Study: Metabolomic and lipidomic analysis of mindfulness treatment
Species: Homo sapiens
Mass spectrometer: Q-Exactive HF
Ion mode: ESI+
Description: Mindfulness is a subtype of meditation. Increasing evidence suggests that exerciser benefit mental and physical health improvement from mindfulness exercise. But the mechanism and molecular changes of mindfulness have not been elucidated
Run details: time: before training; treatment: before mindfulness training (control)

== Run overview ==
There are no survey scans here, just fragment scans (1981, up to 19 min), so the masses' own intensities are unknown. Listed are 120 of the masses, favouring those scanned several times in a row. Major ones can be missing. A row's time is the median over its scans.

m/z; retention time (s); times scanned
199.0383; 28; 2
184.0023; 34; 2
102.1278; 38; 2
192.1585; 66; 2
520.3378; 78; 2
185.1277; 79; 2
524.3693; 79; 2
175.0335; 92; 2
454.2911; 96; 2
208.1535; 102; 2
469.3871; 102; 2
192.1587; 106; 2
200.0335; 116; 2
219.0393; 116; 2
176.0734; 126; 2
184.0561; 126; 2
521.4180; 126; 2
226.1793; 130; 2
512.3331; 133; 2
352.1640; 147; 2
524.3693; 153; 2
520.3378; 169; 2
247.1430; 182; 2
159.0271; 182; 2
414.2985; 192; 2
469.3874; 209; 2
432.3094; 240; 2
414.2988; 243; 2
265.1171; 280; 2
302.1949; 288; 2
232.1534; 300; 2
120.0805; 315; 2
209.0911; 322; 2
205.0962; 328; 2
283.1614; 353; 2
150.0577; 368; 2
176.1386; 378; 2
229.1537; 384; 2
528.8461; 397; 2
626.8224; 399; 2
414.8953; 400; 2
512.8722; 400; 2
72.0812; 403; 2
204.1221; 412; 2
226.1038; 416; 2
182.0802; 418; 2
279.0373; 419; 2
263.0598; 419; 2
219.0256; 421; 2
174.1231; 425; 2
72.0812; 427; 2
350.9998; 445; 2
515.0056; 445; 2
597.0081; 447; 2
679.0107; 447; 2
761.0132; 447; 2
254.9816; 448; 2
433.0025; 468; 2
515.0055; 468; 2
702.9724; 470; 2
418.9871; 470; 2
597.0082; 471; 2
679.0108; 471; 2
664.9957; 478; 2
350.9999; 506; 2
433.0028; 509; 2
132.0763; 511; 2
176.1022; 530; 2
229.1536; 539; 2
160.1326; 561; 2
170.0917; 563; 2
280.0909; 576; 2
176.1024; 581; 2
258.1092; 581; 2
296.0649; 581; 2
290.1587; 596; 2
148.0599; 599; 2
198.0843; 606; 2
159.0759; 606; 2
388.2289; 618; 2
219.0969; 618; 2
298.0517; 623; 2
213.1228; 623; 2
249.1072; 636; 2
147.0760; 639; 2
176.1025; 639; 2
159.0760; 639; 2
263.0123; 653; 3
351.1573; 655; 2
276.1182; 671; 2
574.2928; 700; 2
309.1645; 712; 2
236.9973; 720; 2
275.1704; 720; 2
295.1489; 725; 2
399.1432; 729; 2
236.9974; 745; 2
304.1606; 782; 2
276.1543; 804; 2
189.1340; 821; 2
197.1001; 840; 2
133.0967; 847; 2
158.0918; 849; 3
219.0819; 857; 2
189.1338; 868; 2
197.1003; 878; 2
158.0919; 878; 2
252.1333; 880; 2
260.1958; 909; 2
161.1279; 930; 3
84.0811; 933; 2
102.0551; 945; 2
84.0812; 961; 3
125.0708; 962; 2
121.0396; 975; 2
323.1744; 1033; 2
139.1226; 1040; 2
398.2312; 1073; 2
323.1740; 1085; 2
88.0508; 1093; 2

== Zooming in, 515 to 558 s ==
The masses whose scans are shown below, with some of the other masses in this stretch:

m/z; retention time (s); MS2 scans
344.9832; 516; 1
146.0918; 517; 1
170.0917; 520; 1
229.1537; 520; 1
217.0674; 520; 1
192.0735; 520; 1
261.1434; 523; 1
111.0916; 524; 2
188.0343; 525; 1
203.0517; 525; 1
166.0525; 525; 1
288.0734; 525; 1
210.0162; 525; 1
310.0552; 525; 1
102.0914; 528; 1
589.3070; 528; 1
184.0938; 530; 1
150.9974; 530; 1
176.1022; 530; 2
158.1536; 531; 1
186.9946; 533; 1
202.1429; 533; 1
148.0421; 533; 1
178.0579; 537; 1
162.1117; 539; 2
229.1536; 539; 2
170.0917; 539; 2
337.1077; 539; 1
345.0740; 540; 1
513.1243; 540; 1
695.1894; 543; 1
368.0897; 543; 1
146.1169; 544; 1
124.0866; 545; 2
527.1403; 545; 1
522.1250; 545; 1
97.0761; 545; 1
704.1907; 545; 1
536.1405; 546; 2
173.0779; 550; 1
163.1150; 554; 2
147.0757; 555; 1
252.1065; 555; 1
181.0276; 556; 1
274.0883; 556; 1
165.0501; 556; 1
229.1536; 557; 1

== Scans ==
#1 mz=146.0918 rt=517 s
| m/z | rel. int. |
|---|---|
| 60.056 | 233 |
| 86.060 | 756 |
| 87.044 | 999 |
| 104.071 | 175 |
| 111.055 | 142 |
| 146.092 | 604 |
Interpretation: Putatively 4-guanidinobutanoic acid (C5H11N3O2, [M+H]+): N=C(N)NCCCC(=O)O.
Assigned peaks: 146.092 C5H12N3O2+ precursor | 111.055 C5H7N2O+ | 104.071 C4H10NO2+ | 87.044 C4H7O2+ | 86.060 C4H8NO+

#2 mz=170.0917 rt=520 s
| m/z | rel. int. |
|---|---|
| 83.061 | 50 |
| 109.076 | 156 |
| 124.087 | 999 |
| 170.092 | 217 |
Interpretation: Likely 1-Methyl-L-histidine, Cn1cnc(CC(N)C(=O)O)c1 or a close isomer (C7H11N3O2, [M+H]+). Likely class: Carboxylic acids and derivatives.
Ranked candidates for C7H11N3O2 [M+H]+: 0.43 1-Methyl-L-histidine, Cn1cnc(CC(N)C(=O)O)c1 | 0.04 3-methylhistidine, Cn1cncc1CC(N)C(=O)O | 0.53 none of these
Assigned peaks: 170.092 C7H12N3O2+ precursor | 124.087 C6H10N3+ | 109.076 C6H9N2+ | 83.061 C4H7N2+

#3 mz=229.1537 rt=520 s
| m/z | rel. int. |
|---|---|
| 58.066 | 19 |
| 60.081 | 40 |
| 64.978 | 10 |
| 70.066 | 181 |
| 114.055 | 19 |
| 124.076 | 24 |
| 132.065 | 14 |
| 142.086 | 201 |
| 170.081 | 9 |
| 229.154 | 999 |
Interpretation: [M]+ of C11H21N2O3; a weak lead is Tmap, CC(C(=O)N1CCCC1C(=O)[O-])[N+](C)(C)C or something close to it. Likely class: Carboxylic acids and derivatives.
Ranked candidates for C11H20N2O3 [M]+: 0.44 Tmap, CC(C(=O)N1CCCC1C(=O)[O-])[N+](C)(C)C | 0.56 none of these
Assigned peaks: 229.154 C11H21N2O3+ precursor | 170.081 C8H12NO3+ | 142.086 C7H12NO2+ | 132.065 C5H10NO3+ | 124.076 C7H10NO+ | 114.055 C5H8NO2+ | 70.066 C4H8N+ | 60.081 C3H10N+ | 58.066 C3H8N+

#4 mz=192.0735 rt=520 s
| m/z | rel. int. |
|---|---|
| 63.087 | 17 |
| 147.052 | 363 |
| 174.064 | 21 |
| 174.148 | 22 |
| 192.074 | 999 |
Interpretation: Appears at about the same time as scan 2, and the two masses fit one molecule, C7H11N3O2, as [M+H]+ there and [M+Na]+ here. The ion is then C7H11N3NaO2+.
Ranked candidates for C7H11N3O2 [M+Na]+: 0.38 1-Methyl-L-histidine, Cn1cnc(CC(N)C(=O)O)c1 | 0.06 3-methylhistidine, Cn1cncc1CC(N)C(=O)O | 0.56 none of these
Assigned peaks: 192.074 C7H11N3NaO2+ precursor | 174.064 C7H9N3NaO+ | 147.052 C6H8N2NaO+

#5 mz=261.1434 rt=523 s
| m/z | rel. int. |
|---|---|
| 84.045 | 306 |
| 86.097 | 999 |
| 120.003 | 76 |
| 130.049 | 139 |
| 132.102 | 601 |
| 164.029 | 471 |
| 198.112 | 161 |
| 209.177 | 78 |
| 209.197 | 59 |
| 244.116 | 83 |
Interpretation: [M+H]+ of C11H20N2O5; a weak lead is gamma-Glutamylleucine, CC(C)CC(NC(=O)CCC(N)C(=O)O)C(=O)O or something close to it. Likely class: Carboxylic acids and derivatives.
Assigned peaks: 198.112 C10H16NO3+ | 132.102 C6H14NO2+ | 130.049 C5H8NO3+ | 86.097 C5H12N+ | 84.045 C4H6NO+

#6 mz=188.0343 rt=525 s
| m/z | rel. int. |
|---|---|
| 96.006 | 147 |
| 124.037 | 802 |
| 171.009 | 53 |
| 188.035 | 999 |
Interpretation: Best structure, with high confidence: Methionine sulfoxide, C[S+]([O-])CCC(N)C(=O)O (C5H11NO3S, [M+Na]+). Likely class: Carboxylic acids and derivatives.
Ranked candidates for C5H11NO3S [M+Na]+: 0.93 Methionine sulfoxide, C[S+]([O-])CCC(N)C(=O)O | 0.07 none of these
Assigned peaks: 188.035 C5H11NNaO3S+ precursor | 171.009 C5H8NaO3S+ | 124.037 C4H7NNaO2+ | 96.006 C2H3NNaO2+

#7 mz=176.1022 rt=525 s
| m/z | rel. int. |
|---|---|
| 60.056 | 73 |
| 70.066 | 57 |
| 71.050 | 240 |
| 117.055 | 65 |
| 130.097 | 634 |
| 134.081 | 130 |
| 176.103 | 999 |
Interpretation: Tentatively 5-Guanidino-2-hydroxypentanoic acid, N=C(N)NCCCC(O)C(=O)O (C6H13N3O3, [M+H]+).
Ranked candidates for C6H13N3O3 [M+H]+: 0.62 5-Guanidino-2-hydroxypentanoic acid, N=C(N)NCCCC(O)C(=O)O | 0.38 none of these
Assigned peaks: 176.103 C6H14N3O3+ precursor | 134.081 C5H12NO3+ | 130.097 C5H12N3O+ | 117.055 C5H9O3+ | 71.050 C4H7O+ | 70.066 C4H8N+

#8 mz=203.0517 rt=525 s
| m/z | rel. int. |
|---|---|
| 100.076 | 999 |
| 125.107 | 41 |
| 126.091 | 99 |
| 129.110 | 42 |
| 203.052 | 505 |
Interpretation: Best ion formula, uncertain: C6H12NaO6+. Much of the strong signal is not assigned to this ion.

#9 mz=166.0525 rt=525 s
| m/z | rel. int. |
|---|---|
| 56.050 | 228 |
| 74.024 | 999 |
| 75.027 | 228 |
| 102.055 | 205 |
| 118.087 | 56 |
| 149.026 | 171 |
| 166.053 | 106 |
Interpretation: Appears at about the same time as scan 6, and the two masses fit one molecule, C5H11NO3S, as [M+Na]+ there and [M+H]+ here. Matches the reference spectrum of Methionine sulfoxide. Formula C5H11NO3S, ion [M+H]+, structure CS(=O)CCC(N)C(=O)O. Belongs to Carboxylic acids and derivatives.
Assigned peaks: 166.053 C5H12NO3S+ precursor | 149.026 C5H9O3S+ | 102.055 C4H8NO2+ | 74.024 C2H4NO2+ | 56.050 C3H6N+

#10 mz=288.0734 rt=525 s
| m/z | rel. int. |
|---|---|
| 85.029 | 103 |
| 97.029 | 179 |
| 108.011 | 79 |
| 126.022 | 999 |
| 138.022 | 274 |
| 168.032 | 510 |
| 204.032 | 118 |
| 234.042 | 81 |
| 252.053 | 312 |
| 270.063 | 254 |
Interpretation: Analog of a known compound (O=S(=O)(O)CCNCC(O)C(O)C(O)CO); mass difference +27.9949, +CO. Formula C8H17NO8S, [M+H]+. Treat the relationship as a lead only.
Assigned peaks: 270.063 C8H16NO7S+ | 252.053 C8H14NO6S+ | 234.042 C8H12NO5S+ | 204.032 C7H10NO4S+ | 168.032 C4H10NO4S+ | 138.022 C3H8NO3S+ | 126.022 C2H8NO3S+ | 108.011 C2H6NO2S+ | 97.029 C5H5O2+

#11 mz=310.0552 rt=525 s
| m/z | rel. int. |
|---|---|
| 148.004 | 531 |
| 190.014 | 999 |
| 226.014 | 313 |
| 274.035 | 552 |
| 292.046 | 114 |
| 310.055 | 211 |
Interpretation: Appears at about the same time as scan 10, and the two masses fit one molecule, C8H17NO8S, as [M+H]+ there and [M+Na]+ here. The ion is then C8H17NNaO8S+.
Ranked candidates for C8H17NO8S [M+Na]+: 0.18 O=CC(NCCS(=O)(=O)O)C(O)C(O)C(O)CO (in silico) | 0.82 none of these
Assigned peaks: 310.055 C8H17NNaO8S+ precursor | 292.046 C8H15NNaO7S+ | 190.014 C4H9NNaO4S+ | 148.004 C2H7NNaO3S+

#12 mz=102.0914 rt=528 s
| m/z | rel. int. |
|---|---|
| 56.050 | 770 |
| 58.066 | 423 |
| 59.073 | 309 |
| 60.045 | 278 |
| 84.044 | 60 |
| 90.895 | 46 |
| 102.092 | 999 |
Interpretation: Ion formula C5H12NO+; adduct and structure open. May be an in-source fragment.
Assigned peaks: 102.092 C5H12NO+ precursor | 60.045 C2H6NO+ | 58.066 C3H8N+ | 56.050 C3H6N+

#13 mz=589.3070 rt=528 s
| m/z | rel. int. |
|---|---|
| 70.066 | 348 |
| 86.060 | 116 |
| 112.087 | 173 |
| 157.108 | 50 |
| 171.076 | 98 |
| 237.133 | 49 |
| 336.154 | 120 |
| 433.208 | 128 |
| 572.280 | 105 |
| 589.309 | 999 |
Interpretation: Likely formula C27H40N8O7 ([M+H]+, ion C27H41N8O7+). Likely class: Polypeptides.
Ranked candidates for C27H40N8O7 [M+H]+: 0.15 N=C(N)NCCCC(N)C(=O)N1CCCC1C(=O)N1CC(O)CC1C(=O)NCC(=O)NC(Cc1ccccc1)C(=O)O (in silico) | 0.85 none of these
Assigned peaks: 589.309 C27H41N8O7+ precursor | 572.280 C27H38N7O7+ | 433.208 C21H29N4O6+ | 237.133 C10H21O6+ | 171.076 C7H11N2O3+ | 157.108 C6H13N4O+ | 112.087 C5H10N3+ | 86.060 C4H8NO+ | 70.066 C4H8N+

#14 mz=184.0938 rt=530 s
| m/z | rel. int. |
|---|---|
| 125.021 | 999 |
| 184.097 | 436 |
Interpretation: Likely formula C7H15NO3 ([M+Na]+, ion C7H15NNaO3+).
Assigned peaks: 125.021 C4H6NaO3+

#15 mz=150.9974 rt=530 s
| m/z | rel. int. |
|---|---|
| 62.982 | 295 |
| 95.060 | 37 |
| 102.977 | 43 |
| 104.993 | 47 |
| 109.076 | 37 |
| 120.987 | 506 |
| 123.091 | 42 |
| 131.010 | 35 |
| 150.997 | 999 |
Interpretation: Precursor loses CH2O to 120.987.

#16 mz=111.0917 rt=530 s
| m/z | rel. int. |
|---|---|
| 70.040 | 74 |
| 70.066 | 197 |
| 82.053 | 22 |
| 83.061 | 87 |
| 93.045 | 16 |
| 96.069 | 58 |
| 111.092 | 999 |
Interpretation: Best ion formula, uncertain: C6H11N2+.
Assigned peaks: 111.092 C6H11N2+ precursor | 83.061 C4H7N2+ | 70.066 C4H8N+

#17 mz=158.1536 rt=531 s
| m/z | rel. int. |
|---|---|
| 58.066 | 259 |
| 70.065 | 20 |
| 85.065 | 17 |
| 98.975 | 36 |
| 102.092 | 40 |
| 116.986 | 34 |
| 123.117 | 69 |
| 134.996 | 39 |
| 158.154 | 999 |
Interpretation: Tentatively 2,2,6,6-Tetramethyl-4-piperidinol, CC1(C)CC(O)CC(C)(C)N1 (C9H19NO, [M+H]+).
Ranked candidates for C9H19NO [M+H]+: 0.70 2,2,6,6-Tetramethyl-4-piperidinol, CC1(C)CC(O)CC(C)(C)N1 | 0.30 none of these
Assigned peaks: 158.154 C9H20NO+ precursor | 123.117 C9H15+ | 102.092 C5H12NO+ | 85.065 C5H9O+ | 70.065 C4H8N+ | 58.066 C3H8N+

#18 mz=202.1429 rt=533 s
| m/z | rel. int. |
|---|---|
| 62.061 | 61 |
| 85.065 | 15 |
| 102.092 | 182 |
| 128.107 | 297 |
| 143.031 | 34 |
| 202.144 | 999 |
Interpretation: Ion formula C10H20NO3+; adduct and structure open.
Assigned peaks: 202.144 C10H20NO3+ precursor | 128.107 C7H14NO+ | 102.092 C5H12NO+ | 85.065 C5H9O+ | 62.061 C2H8NO+

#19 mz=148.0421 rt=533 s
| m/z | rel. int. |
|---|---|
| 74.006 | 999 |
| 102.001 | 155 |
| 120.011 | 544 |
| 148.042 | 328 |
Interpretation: Ion formula C5H10NO2S+; adduct and structure open. Likely class: Carboxylic acids and derivatives.
Ranked candidates for C5H9NO2S [M+H]+: 0.14 ethyl 2-(methylamino)-2-sulfanylideneacetate, CCOC(=O)C(=S)NC | 0.86 none of these
Assigned peaks: 148.042 C5H10NO2S+ precursor | 120.011 C3H6NO2S+ | 102.001 C3H4NOS+ | 74.006 C2H4NS+

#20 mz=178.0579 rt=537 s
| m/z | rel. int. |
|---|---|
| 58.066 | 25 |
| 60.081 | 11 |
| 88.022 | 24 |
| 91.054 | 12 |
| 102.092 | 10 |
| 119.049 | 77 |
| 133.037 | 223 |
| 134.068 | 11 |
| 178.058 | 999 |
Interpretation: Tentatively histidine, NC(Cc1c[nH]cn1)C(=O)O (C6H9N3O2, [M+Na]+).
Ranked candidates for C6H9N3O2 [M+Na]+: 0.57 histidine, NC(Cc1c[nH]cn1)C(=O)O | 0.03 NC(Cc1cn2n1C2)C(=O)O | 0.40 none of these
Assigned peaks: 178.058 C6H9N3NaO2+ precursor | 134.068 C5H9N3Na+ | 133.037 C5H6N2NaO+ | 58.066 C3H8N+

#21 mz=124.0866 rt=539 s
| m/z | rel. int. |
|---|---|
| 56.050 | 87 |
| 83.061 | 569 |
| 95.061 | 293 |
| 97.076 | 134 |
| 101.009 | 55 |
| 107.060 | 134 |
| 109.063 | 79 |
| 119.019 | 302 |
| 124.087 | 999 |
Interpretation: Ion formula C6H10N3+; adduct and structure open. This scan alone may not settle the call.
Assigned peaks: 124.087 C6H10N3+ precursor | 109.063 C5H7N3+• | 107.060 C6H7N2+ | 97.076 C5H9N2+ | 95.061 C5H7N2+ | 83.061 C4H7N2+ | 56.050 C3H6N+

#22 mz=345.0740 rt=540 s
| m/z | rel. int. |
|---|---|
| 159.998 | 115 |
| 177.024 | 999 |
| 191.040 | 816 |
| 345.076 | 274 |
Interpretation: Candidate ion formulas, none certain: C13H17N2O7S+, score 0.77. Top candidate: [M+H]+ of C13H16N2O7S.

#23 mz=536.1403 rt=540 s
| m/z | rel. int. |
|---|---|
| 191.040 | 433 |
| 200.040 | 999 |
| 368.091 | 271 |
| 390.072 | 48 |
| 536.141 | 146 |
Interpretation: Candidate ion formulas, none certain: C28H23N3NaO7+, score 0.22.

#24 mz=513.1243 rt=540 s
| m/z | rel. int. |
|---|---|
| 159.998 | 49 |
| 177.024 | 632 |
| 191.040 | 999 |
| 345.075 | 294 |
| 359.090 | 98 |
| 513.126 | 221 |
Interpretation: Candidate ion formulas, none certain: C26H22N2NaO8+, score 0.19.

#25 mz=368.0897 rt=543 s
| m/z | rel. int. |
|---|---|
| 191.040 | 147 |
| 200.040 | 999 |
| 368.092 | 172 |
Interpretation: Best ion formula, uncertain: C15H18N3O6S+.
Ranked candidates for C15H17N3O6S [M+H]+: 0.11 Betiatide, O=C(O)CNC(=O)CNC(=O)CNC(=O)CSC(=O)c1ccccc1 | 0.89 none of these
Assigned peaks: 368.092 C15H18N3O6S+ precursor | 200.040 C11H8N2S+• | 191.040 C10H9NOS+•

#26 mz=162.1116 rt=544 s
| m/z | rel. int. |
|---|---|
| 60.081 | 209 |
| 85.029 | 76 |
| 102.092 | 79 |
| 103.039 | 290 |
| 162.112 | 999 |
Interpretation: Ion formula C7H16NO3+; adduct and structure open.
Assigned peaks: 162.112 C7H16NO3+ precursor | 103.039 C4H7O3+ | 102.092 C5H12NO+ | 85.029 C4H5O2+ | 60.081 C3H10N+

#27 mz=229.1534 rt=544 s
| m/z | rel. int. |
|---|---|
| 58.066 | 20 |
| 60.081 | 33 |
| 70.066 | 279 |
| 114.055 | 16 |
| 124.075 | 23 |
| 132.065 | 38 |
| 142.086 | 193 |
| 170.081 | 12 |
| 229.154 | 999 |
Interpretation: Ion formula C11H21N2O3+; adduct and structure open. Likely class: Carboxylic acids and derivatives.
Assigned peaks: 229.154 C11H21N2O3+ precursor | 170.081 C8H12NO3+ | 142.086 C7H12NO2+ | 132.065 C5H10NO3+ | 124.075 C7H10NO+ | 114.055 C5H8NO2+ | 70.066 C4H8N+ | 60.081 C3H10N+ | 58.066 C3H8N+

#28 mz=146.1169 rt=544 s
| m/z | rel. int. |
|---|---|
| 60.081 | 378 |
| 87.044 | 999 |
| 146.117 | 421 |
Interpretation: Ion formula C7H16NO2+; adduct and structure open.
Ranked candidates for C7H16NO2 [M]+: 0.41 Deoxycarnitine, C[N+](C)(C)CCCC(=O)O | 0.32 Acetylcholine, CC(=O)OCC[N+](C)(C)C | 0.27 none of these
Assigned peaks: 146.117 C7H16NO2+ precursor | 87.044 C4H7O2+ | 60.081 C3H10N+

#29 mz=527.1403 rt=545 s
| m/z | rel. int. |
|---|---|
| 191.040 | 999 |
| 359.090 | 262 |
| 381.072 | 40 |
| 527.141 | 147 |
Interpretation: Candidate ion formulas, none certain: C27H24N2NaO8+, score 0.37.

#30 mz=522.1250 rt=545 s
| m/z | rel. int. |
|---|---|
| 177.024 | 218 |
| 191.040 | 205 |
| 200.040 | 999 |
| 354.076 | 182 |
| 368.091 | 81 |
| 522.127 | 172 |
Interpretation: Candidate ion formulas, none certain: C27H21N3NaO7+, score 0.40.

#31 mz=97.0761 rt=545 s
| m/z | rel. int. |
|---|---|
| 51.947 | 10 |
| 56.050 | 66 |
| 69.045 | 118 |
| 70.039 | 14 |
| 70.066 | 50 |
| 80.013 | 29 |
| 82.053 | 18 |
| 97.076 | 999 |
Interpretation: Ion formula C5H9N2+; adduct and structure open.
Assigned peaks: 97.076 C5H9N2+ precursor | 70.066 C4H8N+ | 69.045 C3H5N2+ | 56.050 C3H6N+

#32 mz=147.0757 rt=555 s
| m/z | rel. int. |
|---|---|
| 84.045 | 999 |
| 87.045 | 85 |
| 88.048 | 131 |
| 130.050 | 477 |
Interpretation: Best structure, with high confidence: Glutamine, NC(=O)CCC(N)C(=O)O (C5H10N2O3, [M+H]+). Likely class: Carboxylic acids and derivatives.
Ranked candidates for C5H10N2O3 [M+H]+: 0.90 Glutamine, NC(=O)CCC(N)C(=O)O | 0.10 none of these
Assigned peaks: 130.050 C5H8NO3+ | 87.045 C4H7O2+ | 84.045 C4H6NO+

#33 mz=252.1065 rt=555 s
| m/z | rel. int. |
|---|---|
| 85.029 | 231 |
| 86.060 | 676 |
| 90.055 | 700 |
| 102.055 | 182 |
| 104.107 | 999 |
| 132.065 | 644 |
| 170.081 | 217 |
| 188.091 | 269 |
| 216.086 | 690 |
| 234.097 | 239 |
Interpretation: Tentatively CC(NC(C=O)C(O)C(O)C(O)CO)C(=O)O (C9H17NO7, [M+H]+).
Ranked candidates for C9H17NO7 [M+H]+: 0.55 CC(NC(C=O)C(O)C(O)C(O)CO)C(=O)O | 0.14 N-(1-deoxy-fructopyranos-1-yl)-alanine betaine, CC(NCC1(O)OCC(O)C(O)C1O)C(=O)O | 0.09 N-(1-Deoxy-1-fructosyl)alanine, CC(NCC1(O)OC(CO)C(O)C1O)C(=O)O | 0.22 none of these
Assigned peaks: 234.097 C9H16NO6+ | 216.086 C9H14NO5+ | 188.091 C8H14NO4+ | 170.081 C8H12NO3+ | 132.065 C5H10NO3+ | 104.107 C5H14NO+ | 102.055 C4H8NO2+ | 90.055 C3H8NO2+ | 86.060 C4H8NO+ | 85.029 C4H5O2+

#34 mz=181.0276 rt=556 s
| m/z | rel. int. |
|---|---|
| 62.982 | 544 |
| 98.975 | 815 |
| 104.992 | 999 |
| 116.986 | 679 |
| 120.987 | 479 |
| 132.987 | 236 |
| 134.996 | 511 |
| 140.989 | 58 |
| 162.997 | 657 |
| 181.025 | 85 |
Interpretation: Probably not a sample metabolite as such: calcium adduct ion, CaC6H9N2O2+. This scan alone may not settle the call.

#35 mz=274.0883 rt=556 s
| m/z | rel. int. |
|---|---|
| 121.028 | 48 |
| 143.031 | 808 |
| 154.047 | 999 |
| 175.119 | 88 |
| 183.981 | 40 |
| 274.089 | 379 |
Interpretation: Comes out with scan 33, and together they fit one molecule, C9H17NO7, as [M+H]+ there and [M+Na]+ here. Likely CC(NC(C=O)C(O)C(O)C(O)CO)C(=O)O (C9H17NO7, [M+Na]+).
Ranked candidates for C9H17NO7 [M+Na]+: 0.79 CC(NC(C=O)C(O)C(O)C(O)CO)C(=O)O | 0.03 CC(NC1C(O)OC(CO)C(O)C1O)C(=O)O (in silico) | 0.18 none of these
Assigned peaks: 274.089 C9H17NNaO7+ precursor | 154.047 C5H9NNaO3+ | 143.031 C4H8NaO4+ | 121.028 C7H5O2+

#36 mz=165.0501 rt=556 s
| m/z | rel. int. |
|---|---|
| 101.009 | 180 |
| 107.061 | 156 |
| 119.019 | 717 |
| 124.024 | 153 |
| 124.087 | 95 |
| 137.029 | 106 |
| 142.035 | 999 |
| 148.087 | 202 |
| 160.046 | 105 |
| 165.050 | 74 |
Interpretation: Probably not a sample metabolite as such: magnesium adduct ion, MgC6H9N2O2+.

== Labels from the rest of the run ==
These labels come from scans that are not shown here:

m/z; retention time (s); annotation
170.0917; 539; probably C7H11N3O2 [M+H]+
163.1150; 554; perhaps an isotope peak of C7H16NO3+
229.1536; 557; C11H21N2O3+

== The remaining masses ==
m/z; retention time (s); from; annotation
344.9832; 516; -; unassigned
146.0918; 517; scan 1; putatively 4-guanidinobutanoic acid, C5H11N3O2 [M+H]+
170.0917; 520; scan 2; likely 1-Methyl-L-histidine or an isomer, C7H11N3O2 [M+H]+
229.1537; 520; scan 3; tentatively Tmap or an isomer, C11H21N2O3 [M]+
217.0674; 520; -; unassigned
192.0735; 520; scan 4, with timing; probably [M+Na]+ of the molecule that gives 170.0917 (likely 1-Methyl-L-histidine or an isomer)
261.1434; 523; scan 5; tentatively gamma-Glutamylleucine or an isomer, C11H20N2O5 [M+H]+
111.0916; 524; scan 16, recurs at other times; tentatively C6H11N2+ (perhaps background, or a peak's tail)
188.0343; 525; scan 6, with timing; probably [M+Na]+ of the molecule that gives 166.0525 (putatively Methionine sulfoxide)
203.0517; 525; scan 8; tentatively C6H12NaO6+ (the spectrum may be mixed)
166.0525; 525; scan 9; putatively Methionine sulfoxide, C5H11NO3S [M+H]+
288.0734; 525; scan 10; probably C8H17NO8S [M+H]+
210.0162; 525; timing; probably [M+2Na-H]+ of the molecule that gives 166.0525 (putatively Methionine sulfoxide)
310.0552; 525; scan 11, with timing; probably [M+Na]+ of the molecule that gives 288.0734 (C8H17NO8S)
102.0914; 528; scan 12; C5H12NO+
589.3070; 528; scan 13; probably C27H40N8O7 [M+H]+
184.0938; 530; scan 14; probably C7H15NO3 [M+Na]+
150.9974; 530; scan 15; unassigned
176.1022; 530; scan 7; tentatively 5-Guanidino-2-hydroxypentanoic acid, C6H13N3O3 [M+H]+
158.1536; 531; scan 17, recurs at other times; tentatively 2,2,6,6-Tetramethyl-4-piperidinol, C9H19NO [M+H]+, usually a lab contaminant (perhaps background, or a peak's tail)
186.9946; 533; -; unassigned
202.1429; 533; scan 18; C10H20NO3+
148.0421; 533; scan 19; C5H10NO2S+
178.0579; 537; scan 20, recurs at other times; tentatively histidine, C6H9N3O2 [M+Na]+ (perhaps background, or a peak's tail)
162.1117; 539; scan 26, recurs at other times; C7H16NO3+ (perhaps background, or a peak's tail)
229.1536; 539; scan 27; C11H21N2O3+
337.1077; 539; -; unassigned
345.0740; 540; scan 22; unassigned
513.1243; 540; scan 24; unassigned
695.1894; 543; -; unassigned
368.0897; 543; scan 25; tentatively C15H18N3O6S+
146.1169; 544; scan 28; C7H16NO2+
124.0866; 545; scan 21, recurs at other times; probably C6H10N3+ (perhaps background, or a peak's tail)
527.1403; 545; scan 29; unassigned
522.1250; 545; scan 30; unassigned
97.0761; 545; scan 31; C5H9N2+
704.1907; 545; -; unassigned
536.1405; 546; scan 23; unassigned
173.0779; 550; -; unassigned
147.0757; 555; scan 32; Glutamine, C5H10N2O3 [M+H]+
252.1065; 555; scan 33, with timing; probably [M+H]+ of the molecule that gives 274.0883 (likely CC(NC(C=O)C(O)C(O)C(O)CO)C(=O)O)
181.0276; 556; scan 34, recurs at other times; probably a calcium adduct ion (perhaps background, or a peak's tail)
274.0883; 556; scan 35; likely CC(NC(C=O)C(O)C(O)C(O)CO)C(=O)O, C9H17NO7 [M+Na]+
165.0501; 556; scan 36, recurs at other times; probably a magnesium adduct ion (perhaps background, or a peak's tail)

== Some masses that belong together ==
- At 520 s, 2 masses probably come from one molecule, likely 1-Methyl-L-histidine or an isomer (C7H11N3O2): 170.0917 [M+H]+ and 192.0735 [M+Na]+.
- At 525 s, 3 masses probably come from one molecule, putatively Methionine sulfoxide (C5H11NO3S): 166.0525 [M+H]+, 188.0343 [M+Na]+ and 210.0162 [M+2Na-H]+.
- At 525 s, 2 masses probably come from one molecule, C8H17NO8S: 288.0734 [M+H]+ and 310.0552 [M+Na]+.
- At 556 s, 2 masses probably come from one molecule, likely CC(NC(C=O)C(O)C(O)C(O)CO)C(=O)O (C9H17NO7): 274.0883 [M+Na]+ and 252.1065 [M+H]+.